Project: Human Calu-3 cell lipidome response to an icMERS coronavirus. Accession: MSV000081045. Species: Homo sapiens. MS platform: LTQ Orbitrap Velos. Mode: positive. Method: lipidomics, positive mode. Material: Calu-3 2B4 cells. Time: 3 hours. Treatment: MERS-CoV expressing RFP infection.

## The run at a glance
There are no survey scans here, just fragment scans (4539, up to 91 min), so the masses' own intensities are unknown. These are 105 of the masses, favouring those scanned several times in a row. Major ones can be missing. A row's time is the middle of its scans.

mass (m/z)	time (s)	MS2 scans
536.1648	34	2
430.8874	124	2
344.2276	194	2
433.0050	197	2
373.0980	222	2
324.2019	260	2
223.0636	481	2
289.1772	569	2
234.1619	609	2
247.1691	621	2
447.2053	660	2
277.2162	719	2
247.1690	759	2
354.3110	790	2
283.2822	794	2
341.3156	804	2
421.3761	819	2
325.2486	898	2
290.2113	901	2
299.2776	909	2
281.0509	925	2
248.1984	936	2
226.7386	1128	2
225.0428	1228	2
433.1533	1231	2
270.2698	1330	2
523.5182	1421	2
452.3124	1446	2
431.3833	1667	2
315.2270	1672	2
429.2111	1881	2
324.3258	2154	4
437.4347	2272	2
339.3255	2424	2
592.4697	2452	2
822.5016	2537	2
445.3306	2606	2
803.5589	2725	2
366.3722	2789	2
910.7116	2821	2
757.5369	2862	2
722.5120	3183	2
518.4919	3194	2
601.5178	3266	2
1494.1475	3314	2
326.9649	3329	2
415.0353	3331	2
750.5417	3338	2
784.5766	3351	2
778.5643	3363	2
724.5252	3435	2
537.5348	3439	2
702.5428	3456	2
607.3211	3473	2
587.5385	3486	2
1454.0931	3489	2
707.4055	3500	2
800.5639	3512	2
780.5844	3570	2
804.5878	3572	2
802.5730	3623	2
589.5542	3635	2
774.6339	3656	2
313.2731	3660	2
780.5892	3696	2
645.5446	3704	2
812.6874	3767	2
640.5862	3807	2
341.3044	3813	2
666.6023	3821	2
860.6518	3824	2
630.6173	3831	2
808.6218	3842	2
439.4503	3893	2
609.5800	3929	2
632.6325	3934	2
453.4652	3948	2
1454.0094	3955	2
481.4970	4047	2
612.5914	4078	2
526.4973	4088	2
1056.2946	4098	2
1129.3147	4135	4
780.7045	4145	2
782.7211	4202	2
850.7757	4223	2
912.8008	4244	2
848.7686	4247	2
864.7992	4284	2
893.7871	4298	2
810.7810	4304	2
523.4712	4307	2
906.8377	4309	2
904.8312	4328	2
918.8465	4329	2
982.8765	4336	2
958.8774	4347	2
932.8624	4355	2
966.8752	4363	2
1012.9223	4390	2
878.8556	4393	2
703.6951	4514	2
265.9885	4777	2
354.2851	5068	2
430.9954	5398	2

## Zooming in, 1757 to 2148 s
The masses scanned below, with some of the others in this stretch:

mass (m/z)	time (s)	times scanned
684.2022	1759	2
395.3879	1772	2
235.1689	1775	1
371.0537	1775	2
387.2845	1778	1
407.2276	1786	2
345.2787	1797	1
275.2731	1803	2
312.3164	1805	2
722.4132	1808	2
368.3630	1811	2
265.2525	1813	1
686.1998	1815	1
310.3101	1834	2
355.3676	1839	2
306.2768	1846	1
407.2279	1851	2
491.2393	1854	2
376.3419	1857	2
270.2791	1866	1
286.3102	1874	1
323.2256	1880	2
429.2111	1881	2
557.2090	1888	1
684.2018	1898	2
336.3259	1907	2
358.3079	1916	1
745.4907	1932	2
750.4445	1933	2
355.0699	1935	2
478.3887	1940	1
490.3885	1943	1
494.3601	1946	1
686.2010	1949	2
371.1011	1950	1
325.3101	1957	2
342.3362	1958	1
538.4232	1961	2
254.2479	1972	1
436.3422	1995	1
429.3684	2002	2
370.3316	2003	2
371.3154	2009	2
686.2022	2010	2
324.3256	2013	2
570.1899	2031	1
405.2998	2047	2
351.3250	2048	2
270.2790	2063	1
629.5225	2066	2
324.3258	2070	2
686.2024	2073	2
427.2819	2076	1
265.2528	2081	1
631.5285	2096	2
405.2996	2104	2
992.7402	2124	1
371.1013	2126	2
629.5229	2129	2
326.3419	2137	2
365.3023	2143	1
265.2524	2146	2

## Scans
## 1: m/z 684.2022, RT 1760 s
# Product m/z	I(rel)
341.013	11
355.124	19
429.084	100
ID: Likely siloxane background ion. This scan alone may not settle the call. Confidence 0.93.

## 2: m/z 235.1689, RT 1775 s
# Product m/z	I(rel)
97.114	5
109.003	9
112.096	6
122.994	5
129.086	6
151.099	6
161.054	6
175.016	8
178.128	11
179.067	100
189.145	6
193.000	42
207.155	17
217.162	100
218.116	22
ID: Tentative composition C15H23O2+. Much of the strong signal is not assigned to this ion.

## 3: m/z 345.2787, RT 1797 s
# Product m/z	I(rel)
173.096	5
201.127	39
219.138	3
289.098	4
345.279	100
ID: Composition C23H37O2+; not identified further. Confidence 0.97.
Assigned peaks:
  173.096: C12H13O+ loss of C11H24O
  201.127: C14H17O+ loss of C9H20O
  219.138: C14H19O2+ loss of C9H18
  345.279: C23H37O2+ precursor

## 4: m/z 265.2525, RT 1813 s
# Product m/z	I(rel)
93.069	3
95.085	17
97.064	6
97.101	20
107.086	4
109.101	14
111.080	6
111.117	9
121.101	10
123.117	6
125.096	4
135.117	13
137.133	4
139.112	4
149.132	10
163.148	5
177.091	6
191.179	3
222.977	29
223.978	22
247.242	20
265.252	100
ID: Composition C18H33O+; not identified further. Confidence 1.00. Likely class: Fatty Acyls.
Assigned peaks:
  93.069: C7H9+ loss of C11H24O
  95.085: C7H11+ loss of C11H22O
  97.064: C6H9O+ loss of C12H24
  97.101: C7H13+ loss of C11H20O
  107.086: C8H11+ loss of C10H22O
  109.101: C8H13+ loss of C10H20O
  111.080: C7H11O+ loss of C11H22
  111.117: C8H15+ loss of C10H18O
  121.101: C9H13+ loss of C9H20O
  123.117: C9H15+ loss of C9H18O
  125.096: C8H13O+ loss of C10H20
  135.117: C10H15+ loss of C8H18O
  137.133: C10H17+ loss of C8H16O
  139.112: C9H15O+ loss of C9H18
  149.132: C11H17+ loss of C7H16O
  163.148: C12H19+ loss of C6H14O
  191.179: C14H23+ loss of C4H10O
  247.242: C18H31+ loss of H2O
  265.252: C18H33O+ precursor

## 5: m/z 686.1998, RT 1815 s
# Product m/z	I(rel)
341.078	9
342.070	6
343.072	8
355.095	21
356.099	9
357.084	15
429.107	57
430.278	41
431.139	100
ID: Likely siloxane background ion. This scan alone may not settle the call. Confidence 0.93.

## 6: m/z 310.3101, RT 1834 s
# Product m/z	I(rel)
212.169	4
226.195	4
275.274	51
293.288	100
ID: Composition C20H40NO+; not identified further. Much of the strong signal is not assigned to this ion.

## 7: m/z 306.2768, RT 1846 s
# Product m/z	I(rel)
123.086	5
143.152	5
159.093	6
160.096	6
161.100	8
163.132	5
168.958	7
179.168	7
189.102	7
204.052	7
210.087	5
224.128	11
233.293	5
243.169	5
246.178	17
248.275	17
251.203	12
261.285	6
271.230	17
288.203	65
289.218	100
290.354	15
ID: Tentative composition C18H37NNaO+. Another ion of the same compound would help confirm this.

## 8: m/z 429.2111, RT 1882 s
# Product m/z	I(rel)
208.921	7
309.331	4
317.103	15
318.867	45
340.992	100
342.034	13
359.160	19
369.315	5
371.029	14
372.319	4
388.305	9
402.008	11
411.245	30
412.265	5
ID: Tentative composition C20H38NaO4S2+. Another ion of the same compound would help confirm this. Much of the strong signal is not assigned to this ion.

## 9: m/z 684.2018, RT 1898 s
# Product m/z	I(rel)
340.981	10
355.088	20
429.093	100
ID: Likely siloxane background ion. This scan alone may not settle the call. Confidence 0.93.

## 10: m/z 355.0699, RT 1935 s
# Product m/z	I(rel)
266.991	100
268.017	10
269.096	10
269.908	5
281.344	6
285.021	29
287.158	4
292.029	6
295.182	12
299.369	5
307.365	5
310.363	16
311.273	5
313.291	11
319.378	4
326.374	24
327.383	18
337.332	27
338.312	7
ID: Likely siloxane background ion. This scan alone may not settle the call. Confidence 0.93.

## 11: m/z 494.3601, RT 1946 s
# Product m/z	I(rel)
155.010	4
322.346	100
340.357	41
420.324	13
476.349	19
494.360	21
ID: Lipid LPE O-20:1 (C25H52NO6P, [M+H]+); chains and positions are not fixed. Confidence 0.91.
Assigned peaks:
  155.010: C3H8O5P+
  322.346: C22H44N+ loss of C3H9O6P
  340.357: C22H46NO+ loss of C3H7O5P
  420.324: C22H47NO4P+ loss of C3H6O2
  476.349: C25H51NO5P+ loss of H2O
  494.360: C25H53NO6P+ precursor

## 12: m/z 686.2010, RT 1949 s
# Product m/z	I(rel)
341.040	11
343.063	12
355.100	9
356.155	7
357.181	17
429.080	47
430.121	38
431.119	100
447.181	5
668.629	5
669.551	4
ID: Likely siloxane background ion. This scan alone may not settle the call. Confidence 0.93.

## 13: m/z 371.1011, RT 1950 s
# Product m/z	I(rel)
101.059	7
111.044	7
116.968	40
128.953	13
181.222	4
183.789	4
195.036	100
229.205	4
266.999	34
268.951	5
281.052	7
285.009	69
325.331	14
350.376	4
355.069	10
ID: Likely siloxane background ion. Confidence 0.95.

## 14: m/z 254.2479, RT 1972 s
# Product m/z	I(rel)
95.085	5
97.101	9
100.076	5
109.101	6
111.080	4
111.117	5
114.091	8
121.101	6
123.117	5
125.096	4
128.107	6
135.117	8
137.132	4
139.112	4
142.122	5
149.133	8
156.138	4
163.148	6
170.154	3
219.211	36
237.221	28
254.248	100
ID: Composition C16H32NO+; not identified further. Confidence 1.00. Likely class: Fatty Acyls.
Assigned peaks:
  95.085: C7H11+ loss of C9H21NO
  97.101: C7H13+ loss of C9H19NO
  100.076: C5H10NO+ loss of C11H22
  109.101: C8H13+ loss of C8H19NO
  111.080: C7H11O+ loss of C9H21N
  111.117: C8H15+ loss of C8H17NO
  114.091: C6H12NO+ loss of C10H20
  121.101: C9H13+
  123.117: C9H15+ loss of C7H17NO
  125.096: C8H13O+ loss of C8H19N
  128.107: C7H14NO+ loss of C9H18
  135.117: C10H15+
  137.132: C10H17+ loss of C6H15NO
  139.112: C9H15O+ loss of C7H17N
  142.122: C8H16NO+ loss of C8H16
  156.138: C9H18NO+ loss of C7H14
  170.154: C10H20NO+ loss of C6H12
  219.211: C16H27+ loss of H2O + NH3
  237.221: C16H29O+ loss of NH3
  254.248: C16H32NO+ precursor

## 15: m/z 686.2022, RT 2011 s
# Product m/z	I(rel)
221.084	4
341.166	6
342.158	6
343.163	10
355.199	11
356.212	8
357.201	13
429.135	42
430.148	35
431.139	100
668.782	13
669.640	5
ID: Likely siloxane background ion. This scan alone may not settle the call. Confidence 0.93.

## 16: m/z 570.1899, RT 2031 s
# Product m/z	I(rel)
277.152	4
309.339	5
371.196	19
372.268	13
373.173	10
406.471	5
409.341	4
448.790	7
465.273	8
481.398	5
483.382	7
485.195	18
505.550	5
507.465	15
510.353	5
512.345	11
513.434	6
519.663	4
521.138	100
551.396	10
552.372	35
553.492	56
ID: [M+H]+ of C28H31N3O8S; best candidate, uncertain: Firsocostat, COc1ccccc1C(Cn1c(=O)n(C(C)(C)C(=O)O)c(=O)c2c(C)c(-c3ncco3)sc21)OC1CCOCC1. Confidence 0.54.
Assigned peaks:
  371.196: C21H27N2O4+ loss of C7H5NO4S
  373.173: C24H25N2S+ loss of C4H7NO8
  485.195: C28H27N3O5+•
  521.138: C27H25N2O7S+

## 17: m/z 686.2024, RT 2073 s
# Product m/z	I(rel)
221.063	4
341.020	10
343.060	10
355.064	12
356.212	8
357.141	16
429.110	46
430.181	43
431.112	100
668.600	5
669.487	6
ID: Likely siloxane background ion. This scan alone may not settle the call. Confidence 0.93.

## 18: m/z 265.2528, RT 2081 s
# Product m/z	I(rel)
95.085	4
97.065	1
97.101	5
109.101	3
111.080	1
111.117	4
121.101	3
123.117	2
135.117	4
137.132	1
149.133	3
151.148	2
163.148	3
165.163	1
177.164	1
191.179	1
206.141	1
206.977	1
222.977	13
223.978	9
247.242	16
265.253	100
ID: Composition C18H33O+; not identified further. Confidence 1.00. Likely class: Fatty Acyls.
Assigned peaks:
  95.085: C7H11+ loss of C11H22O
  97.065: C6H9O+ loss of C12H24
  97.101: C7H13+ loss of C11H20O
  109.101: C8H13+ loss of C10H20O
  111.080: C7H11O+ loss of C11H22
  111.117: C8H15+ loss of C10H18O
  121.101: C9H13+ loss of C9H20O
  123.117: C9H15+ loss of C9H18O
  135.117: C10H15+ loss of C8H18O
  137.132: C10H17+ loss of C8H16O
  149.133: C11H17+ loss of C7H16O
  151.148: C11H19+ loss of C7H14O
  163.148: C12H19+ loss of C6H14O
  165.163: C12H21+ loss of C6H12O
  177.164: C13H21+ loss of C5H12O
  191.179: C14H23+ loss of C4H10O
  247.242: C18H31+ loss of H2O
  265.253: C18H33O+ precursor

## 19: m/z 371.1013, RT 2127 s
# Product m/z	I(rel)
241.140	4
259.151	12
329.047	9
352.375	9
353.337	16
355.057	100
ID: Likely siloxane background ion. This scan alone may not settle the call. Confidence 0.93.

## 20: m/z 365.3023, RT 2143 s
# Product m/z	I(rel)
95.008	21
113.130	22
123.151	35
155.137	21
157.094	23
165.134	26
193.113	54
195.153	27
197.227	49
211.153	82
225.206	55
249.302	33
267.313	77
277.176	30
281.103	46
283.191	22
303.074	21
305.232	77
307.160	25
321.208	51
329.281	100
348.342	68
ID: Tentative composition C21H42NaO3+. Another ion of the same compound would help confirm this.

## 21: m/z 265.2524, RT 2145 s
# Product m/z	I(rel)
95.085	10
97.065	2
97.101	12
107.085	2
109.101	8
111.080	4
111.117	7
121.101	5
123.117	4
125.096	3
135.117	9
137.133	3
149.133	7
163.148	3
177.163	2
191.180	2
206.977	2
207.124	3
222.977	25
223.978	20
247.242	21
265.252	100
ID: Composition C18H33O+; not identified further. Confidence 1.00. Likely class: Fatty Acyls.
Assigned peaks:
  95.085: C7H11+ loss of C11H22O
  97.065: C6H9O+ loss of C12H24
  97.101: C7H13+ loss of C11H20O
  107.085: C8H11+ loss of C10H22O
  109.101: C8H13+ loss of C10H20O
  111.080: C7H11O+ loss of C11H22
  111.117: C8H15+ loss of C10H18O
  121.101: C9H13+ loss of C9H20O
  123.117: C9H15+ loss of C9H18O
  125.096: C8H13O+ loss of C10H20
  135.117: C10H15+ loss of C8H18O
  137.133: C10H17+ loss of C8H16O
  149.133: C11H17+ loss of C7H16O
  163.148: C12H19+ loss of C6H14O
  177.163: C13H21+ loss of C5H12O
  191.180: C14H23+ loss of C4H10O
  247.242: C18H31+ loss of H2O
  265.252: C18H33O+ precursor

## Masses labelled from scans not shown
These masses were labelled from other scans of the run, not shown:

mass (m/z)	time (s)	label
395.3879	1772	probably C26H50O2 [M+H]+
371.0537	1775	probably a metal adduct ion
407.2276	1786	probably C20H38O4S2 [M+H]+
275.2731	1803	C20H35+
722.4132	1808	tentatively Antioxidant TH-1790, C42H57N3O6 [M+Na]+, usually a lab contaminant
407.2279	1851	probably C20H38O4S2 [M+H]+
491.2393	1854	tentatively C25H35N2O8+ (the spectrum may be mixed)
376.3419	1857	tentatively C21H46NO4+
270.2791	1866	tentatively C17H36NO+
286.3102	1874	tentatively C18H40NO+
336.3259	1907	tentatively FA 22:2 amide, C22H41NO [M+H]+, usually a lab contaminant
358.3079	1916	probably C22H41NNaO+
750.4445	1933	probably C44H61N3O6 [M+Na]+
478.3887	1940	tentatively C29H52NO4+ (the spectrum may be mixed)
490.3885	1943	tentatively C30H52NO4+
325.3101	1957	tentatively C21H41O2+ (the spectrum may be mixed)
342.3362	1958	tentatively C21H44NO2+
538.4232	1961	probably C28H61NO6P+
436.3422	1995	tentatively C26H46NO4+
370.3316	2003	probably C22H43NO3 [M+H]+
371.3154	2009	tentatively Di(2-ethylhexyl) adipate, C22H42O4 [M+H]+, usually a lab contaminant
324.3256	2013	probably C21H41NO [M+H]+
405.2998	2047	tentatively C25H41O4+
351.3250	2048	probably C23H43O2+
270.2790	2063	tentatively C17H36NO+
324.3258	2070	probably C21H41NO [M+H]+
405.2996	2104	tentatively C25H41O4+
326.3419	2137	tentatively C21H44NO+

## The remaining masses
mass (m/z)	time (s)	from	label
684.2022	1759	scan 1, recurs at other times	probably a siloxane background ion (perhaps background, or a peak's tail)
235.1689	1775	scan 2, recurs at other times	tentatively C15H23O2+ (the spectrum may be mixed) (perhaps background, or a peak's tail)
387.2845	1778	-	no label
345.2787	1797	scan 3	C23H37O2+
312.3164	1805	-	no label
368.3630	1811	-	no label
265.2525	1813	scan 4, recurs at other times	C18H33O+ (perhaps background, or a peak's tail)
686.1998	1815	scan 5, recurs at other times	probably a siloxane background ion (perhaps background, or a peak's tail)
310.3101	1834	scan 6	probably C20H40NO+ (the spectrum may be mixed)
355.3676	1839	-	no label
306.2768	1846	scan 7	tentatively C18H37NNaO+
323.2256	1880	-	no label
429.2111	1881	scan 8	tentatively C20H38NaO4S2+ (the spectrum may be mixed)
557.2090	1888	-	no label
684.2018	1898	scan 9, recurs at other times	probably a siloxane background ion (perhaps background, or a peak's tail)
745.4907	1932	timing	probably [M+NH4]+ of the molecule that gives 750.4445 (C44H61N3O6)
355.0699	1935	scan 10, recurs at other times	probably a siloxane background ion (perhaps background, or a peak's tail)
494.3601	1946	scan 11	LPE O-20:1, C25H52NO6P [M+H]+
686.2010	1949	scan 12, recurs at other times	probably a siloxane background ion (perhaps background, or a peak's tail)
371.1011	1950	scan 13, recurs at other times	probably a siloxane background ion (perhaps background, or a peak's tail)
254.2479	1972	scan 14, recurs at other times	C16H32NO+ (perhaps background, or a peak's tail)
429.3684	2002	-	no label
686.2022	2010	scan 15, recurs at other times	probably a siloxane background ion (perhaps background, or a peak's tail)
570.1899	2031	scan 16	tentatively Firsocostat, C28H31N3O8S [M+H]+
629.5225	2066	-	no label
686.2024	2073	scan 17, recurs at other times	probably a siloxane background ion (perhaps background, or a peak's tail)
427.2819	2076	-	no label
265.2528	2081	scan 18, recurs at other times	C18H33O+ (perhaps background, or a peak's tail)
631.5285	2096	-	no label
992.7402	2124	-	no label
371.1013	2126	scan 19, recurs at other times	probably a siloxane background ion (perhaps background, or a peak's tail)
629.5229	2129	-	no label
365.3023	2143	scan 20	tentatively C21H42NaO3+
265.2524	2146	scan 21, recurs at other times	C18H33O+ (perhaps background, or a peak's tail)

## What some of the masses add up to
- At 1933 s, 2 masses probably come from one molecule, C44H61N3O6: 750.4445 [M+Na]+ and 745.4907 [M+NH4]+.